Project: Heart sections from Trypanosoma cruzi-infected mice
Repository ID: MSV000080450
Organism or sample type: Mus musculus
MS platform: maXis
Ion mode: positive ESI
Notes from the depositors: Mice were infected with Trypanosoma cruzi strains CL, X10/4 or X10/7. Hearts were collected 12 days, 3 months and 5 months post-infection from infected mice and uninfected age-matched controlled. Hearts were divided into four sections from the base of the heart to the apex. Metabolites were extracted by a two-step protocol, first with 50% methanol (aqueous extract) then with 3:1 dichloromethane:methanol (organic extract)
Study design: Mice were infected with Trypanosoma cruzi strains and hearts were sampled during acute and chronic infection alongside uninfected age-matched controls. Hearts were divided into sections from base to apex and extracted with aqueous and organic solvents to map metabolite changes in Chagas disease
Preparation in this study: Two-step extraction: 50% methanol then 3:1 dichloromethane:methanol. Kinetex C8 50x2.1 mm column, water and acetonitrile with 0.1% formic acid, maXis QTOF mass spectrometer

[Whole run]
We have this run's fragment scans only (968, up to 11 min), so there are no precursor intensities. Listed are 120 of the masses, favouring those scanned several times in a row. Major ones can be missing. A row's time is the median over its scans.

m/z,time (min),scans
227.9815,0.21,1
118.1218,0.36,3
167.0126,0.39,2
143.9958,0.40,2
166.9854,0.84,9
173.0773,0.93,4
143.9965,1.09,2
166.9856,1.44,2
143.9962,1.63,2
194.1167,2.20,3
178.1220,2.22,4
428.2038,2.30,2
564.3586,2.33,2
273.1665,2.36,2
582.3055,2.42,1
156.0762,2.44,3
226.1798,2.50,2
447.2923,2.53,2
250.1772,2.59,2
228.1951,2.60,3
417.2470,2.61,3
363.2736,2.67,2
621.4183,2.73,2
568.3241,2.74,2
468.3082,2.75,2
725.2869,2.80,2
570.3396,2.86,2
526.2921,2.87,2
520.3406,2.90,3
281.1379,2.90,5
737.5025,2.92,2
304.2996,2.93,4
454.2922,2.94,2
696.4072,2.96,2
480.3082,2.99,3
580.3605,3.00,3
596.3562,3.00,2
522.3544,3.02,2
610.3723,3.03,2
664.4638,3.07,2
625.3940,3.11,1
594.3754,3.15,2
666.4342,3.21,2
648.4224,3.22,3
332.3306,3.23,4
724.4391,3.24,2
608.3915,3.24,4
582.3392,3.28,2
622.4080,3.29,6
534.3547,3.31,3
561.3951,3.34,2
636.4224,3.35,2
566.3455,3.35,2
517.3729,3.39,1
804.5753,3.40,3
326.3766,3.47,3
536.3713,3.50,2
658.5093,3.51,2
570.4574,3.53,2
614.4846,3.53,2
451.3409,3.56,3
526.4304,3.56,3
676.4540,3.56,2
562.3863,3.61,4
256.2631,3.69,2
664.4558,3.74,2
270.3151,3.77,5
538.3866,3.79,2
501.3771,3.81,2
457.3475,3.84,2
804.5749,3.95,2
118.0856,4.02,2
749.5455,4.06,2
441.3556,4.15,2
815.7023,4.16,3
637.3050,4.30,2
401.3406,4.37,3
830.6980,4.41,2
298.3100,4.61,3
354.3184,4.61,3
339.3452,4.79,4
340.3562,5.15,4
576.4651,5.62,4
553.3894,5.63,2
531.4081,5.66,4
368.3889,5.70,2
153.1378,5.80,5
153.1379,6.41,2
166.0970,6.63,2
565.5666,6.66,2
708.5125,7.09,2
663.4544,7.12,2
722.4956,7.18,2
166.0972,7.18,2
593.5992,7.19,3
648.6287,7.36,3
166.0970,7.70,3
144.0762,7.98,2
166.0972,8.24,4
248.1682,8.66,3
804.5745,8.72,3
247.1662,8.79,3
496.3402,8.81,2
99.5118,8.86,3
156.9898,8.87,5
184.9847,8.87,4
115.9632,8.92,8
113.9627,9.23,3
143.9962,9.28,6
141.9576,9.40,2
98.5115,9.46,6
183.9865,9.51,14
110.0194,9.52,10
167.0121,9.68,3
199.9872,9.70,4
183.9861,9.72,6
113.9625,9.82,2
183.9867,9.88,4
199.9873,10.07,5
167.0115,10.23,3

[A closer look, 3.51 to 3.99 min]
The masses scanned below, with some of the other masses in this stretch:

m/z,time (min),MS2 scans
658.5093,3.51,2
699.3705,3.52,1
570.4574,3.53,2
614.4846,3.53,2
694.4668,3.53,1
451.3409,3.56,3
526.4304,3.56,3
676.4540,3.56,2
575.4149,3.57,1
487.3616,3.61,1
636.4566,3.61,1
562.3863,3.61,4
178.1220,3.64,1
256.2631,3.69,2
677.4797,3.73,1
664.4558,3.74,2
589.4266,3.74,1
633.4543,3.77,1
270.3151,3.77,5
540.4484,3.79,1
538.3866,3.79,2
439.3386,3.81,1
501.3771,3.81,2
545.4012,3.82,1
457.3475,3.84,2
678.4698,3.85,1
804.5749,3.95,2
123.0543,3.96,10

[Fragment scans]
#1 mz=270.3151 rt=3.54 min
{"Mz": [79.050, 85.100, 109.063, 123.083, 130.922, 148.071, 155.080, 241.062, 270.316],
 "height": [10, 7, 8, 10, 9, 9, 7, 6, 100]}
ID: Ion formula probably C18H40N+.

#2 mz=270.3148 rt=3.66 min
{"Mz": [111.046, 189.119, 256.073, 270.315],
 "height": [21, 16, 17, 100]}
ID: Ion formula probably C18H40N+. This scan alone may not settle the call.

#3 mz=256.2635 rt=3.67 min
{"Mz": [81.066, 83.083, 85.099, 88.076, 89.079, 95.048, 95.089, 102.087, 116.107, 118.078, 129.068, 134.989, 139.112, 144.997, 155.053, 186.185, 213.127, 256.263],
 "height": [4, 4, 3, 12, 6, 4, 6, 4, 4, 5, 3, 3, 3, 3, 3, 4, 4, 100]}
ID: Ion C16H34NO+, likely [M+H]+ of C16H33NO; structure open.

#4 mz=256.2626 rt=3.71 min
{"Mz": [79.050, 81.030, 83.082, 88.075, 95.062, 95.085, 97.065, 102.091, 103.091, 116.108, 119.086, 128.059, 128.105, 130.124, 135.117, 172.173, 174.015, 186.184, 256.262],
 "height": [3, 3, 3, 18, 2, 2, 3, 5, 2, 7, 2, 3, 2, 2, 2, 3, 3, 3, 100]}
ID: Ion C16H34NO+, likely [M+H]+ of C16H33NO; structure open.
Peaks: 88.075 C4H10NO+ | 95.085 C7H11+ | 97.065 C6H9O+ | 102.091 C5H12NO+ | 116.108 C6H14NO+ | 128.105 C7H14NO+ | 130.124 C7H16NO+ | 135.117 C10H15+ | 186.184 C11H24NO+ | 256.262 precursor

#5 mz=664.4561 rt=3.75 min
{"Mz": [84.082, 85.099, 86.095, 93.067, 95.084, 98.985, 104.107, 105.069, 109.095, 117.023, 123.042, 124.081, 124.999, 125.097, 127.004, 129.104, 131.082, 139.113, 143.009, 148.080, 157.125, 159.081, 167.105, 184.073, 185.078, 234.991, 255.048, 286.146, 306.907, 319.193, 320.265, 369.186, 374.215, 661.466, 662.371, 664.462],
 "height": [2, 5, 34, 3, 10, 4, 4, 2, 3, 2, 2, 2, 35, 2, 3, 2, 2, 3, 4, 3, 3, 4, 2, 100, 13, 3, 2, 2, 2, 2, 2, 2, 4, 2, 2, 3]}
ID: Probably PC 26:1;O, C34H66NO9P, as [M+H]+.
Peaks: 86.095 C5H12N+ | 95.084 C7H11+ | 124.999 C2H6O4P+

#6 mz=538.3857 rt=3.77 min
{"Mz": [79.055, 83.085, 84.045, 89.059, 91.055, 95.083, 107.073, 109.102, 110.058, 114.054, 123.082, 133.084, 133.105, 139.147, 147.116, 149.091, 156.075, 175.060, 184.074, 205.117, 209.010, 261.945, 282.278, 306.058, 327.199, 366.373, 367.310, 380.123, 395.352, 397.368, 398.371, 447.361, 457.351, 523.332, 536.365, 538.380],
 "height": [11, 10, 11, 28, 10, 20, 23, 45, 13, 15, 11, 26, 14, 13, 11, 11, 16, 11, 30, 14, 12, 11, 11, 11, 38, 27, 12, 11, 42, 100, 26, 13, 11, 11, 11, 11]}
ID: Ion formula probably C27H57NO7P+. Likely class: Glycerophospholipids.
Peaks: 79.055 C6H7+ | 83.085 C6H11+ | 84.045 C4H6NO+ | 91.055 C7H7+ | 114.054 C5H8NO2+ | 139.147 C10H19+ | 147.116 C11H15+ | 282.278 C18H36NO+ | 366.373 C24H48NO+ | 395.352 C25H47O3+ | 397.368 C25H49O3+ | 538.380 precursor

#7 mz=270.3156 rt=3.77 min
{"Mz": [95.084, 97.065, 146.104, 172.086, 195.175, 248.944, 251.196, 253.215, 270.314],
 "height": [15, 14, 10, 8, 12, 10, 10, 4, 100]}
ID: Ion formula probably C18H40N+.

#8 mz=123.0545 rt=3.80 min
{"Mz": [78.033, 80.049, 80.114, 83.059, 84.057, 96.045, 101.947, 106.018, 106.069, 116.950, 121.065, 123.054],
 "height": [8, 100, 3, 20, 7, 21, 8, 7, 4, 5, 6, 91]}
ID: Likely Nicotinamide, NC(=O)c1cccnc1 (C6H6N2O, [M+H]+). Likely class: Pyridines and derivatives.
Peaks: 78.033 C5H4N+ | 80.049 C5H6N+ | 96.045 C5H6NO+ | 123.054 precursor
Possible structures for C6H6N2O [M+H]+ (probability): 0.87 Nicotinamide, NC(=O)c1cccnc1 | 0.06 Isonicotinamide, NC(=O)c1ccncc1 | 0.07 something else

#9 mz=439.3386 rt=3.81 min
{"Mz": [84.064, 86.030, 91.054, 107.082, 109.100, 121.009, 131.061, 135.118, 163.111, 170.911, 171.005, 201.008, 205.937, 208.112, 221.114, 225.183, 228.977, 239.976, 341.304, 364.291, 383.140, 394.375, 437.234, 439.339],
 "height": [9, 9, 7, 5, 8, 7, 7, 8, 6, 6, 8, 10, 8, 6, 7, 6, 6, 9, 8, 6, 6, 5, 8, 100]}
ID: The ion is C24H48NaO5+. Another ion of the same compound would help confirm this.

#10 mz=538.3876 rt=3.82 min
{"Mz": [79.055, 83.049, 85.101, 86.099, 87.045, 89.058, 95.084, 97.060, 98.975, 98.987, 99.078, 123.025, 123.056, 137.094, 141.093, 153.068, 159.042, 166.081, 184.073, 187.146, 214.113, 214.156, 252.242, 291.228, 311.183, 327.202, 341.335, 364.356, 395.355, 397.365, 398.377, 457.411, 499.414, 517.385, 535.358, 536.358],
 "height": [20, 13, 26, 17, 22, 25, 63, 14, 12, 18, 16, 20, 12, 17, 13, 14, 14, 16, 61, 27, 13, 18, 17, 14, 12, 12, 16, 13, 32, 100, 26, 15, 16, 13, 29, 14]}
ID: Ion formula probably C27H57NO7P+. Likely class: Glycerophospholipids.
Peaks: 79.055 C6H7+ | 83.049 C5H7O+ | 85.101 C6H13+ | 87.045 C4H7O2+ | 95.084 C7H11+ | 137.094 C9H13O+ | 187.146 C14H19+ | 291.228 C19H31O2+ | 364.356 C24H46NO+ | 397.365 C25H49O3+

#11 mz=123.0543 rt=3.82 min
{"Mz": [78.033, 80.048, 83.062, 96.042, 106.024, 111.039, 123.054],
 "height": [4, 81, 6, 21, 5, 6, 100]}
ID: Likely Nicotinamide, NC(=O)c1cccnc1 (C6H6N2O, [M+H]+). Likely class: Pyridines and derivatives. This scan alone may not settle the call.
Peaks: 78.033 C5H4N+ | 80.048 C5H6N+ | 123.054 precursor
Possible structures for C6H6N2O [M+H]+ (probability): 0.82 Nicotinamide, NC(=O)c1cccnc1 | 0.05 Isonicotinamide, NC(=O)c1ccncc1 | 0.13 something else

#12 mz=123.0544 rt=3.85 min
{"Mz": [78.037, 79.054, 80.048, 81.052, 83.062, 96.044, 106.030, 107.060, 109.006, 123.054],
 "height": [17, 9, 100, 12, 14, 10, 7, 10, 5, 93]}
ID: Likely Nicotinamide, NC(=O)c1cccnc1 (C6H6N2O, [M+H]+).
Peaks: 80.048 C5H6N+ | 96.044 C5H6NO+ | 123.054 precursor
Possible structures for C6H6N2O [M+H]+ (probability): 0.88 Nicotinamide, NC(=O)c1cccnc1 | 0.12 something else

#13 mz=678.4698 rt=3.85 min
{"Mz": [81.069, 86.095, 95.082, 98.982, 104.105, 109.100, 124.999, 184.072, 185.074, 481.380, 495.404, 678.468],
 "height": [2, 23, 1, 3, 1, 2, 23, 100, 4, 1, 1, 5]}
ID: The ion is C35H69NO9P+. Likely class: Glycerophospholipids.
Peaks: 86.095 C5H12N+ | 124.999 C2H6O4P+ | 184.072 C5H15NO4P+ | 678.468 precursor

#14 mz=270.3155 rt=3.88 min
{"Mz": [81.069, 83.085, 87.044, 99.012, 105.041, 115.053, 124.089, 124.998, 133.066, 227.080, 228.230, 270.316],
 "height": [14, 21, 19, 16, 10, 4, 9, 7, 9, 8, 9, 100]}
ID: Ion formula probably C18H40N+.

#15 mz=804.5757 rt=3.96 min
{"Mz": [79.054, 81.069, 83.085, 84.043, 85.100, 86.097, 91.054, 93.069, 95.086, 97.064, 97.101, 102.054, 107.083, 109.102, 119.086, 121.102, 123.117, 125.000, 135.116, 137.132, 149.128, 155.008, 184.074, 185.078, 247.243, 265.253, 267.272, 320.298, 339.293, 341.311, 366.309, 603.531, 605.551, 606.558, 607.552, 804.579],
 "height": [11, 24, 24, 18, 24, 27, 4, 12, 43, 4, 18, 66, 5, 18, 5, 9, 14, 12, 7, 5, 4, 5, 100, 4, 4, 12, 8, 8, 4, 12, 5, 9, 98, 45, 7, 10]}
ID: Ion formula probably C43H83NO10P+.
Peaks: 79.054 C6H7+ | 81.069 C6H9+ | 83.085 C6H11+ | 84.043 C4H6NO+ | 85.100 C6H13+ | 86.097 C5H12N+ | 91.054 C7H7+ | 93.069 C7H9+ | 95.086 C7H11+ | 97.064 C6H9O+ | 97.101 C7H13+ | 102.054 C4H8NO2+ | 109.102 C8H13+ | 119.086 C9H11+ | 121.102 C9H13+ | 123.117 C9H15+ | 125.000 C2H6O4P+ | 135.116 C10H15+ | 137.132 C10H17+ | 247.243 C18H31+ | 265.253 C18H33O+ | 366.309 C19H45NO3P+ | 603.531 C39H71O4+ | 605.551 C39H73O4+ | 804.579 precursor
Possible structures for C43H82NO10P [M+H]+ (probability): 0.15 CCCCCCCCC=CCCCCCCCC(=O)OC(COC(=O)CCCCCCCCCCCCCCCCC)COP(=O)(O)OCCNCC(=O)O | 0.85 something else

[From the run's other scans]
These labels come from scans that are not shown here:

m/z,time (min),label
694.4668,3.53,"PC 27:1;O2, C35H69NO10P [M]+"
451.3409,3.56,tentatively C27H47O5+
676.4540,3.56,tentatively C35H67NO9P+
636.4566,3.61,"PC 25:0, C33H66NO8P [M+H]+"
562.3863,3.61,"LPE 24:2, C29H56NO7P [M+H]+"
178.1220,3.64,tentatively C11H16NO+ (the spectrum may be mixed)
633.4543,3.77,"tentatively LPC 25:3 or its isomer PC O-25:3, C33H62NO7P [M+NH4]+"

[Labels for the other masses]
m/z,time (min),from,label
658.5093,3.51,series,"probably a PEG-type polymer or detergent, one of a series with steps of C2H4O"
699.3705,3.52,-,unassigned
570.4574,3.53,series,"probably a PEG-type polymer or detergent, one of a series with steps of C2H4O"
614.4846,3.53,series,"probably a PEG-type polymer or detergent, one of a series with steps of C2H4O"
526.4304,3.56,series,"probably a PEG-type polymer or detergent, one of a series with steps of C2H4O"
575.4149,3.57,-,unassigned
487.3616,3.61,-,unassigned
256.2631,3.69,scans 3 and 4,probably C16H33NO [M+H]+
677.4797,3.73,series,"probably a PEG-type polymer or detergent, one of a series with steps of C2H4O"
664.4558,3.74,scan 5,"likely PC 26:1;O, C34H66NO9P [M+H]+"
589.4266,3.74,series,"probably a PEG-type polymer or detergent, one of a series with steps of C2H4O"
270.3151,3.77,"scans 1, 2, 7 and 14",tentatively C18H40N+
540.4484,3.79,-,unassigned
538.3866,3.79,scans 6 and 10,tentatively C27H57NO7P+
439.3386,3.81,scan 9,probably C24H48NaO5+
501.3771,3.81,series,"probably a PEG-type polymer or detergent, one of a series with steps of C2H4O"
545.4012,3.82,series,"probably a PEG-type polymer or detergent, one of a series with steps of C2H4O"
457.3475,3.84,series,"probably a PEG-type polymer or detergent, one of a series with steps of C2H4O"
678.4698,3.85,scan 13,C35H69NO9P+
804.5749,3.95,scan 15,tentatively C43H83NO10P+
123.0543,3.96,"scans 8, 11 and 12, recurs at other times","likely Nicotinamide, C6H6N2O [M+H]+ (perhaps background, or a peak's tail)"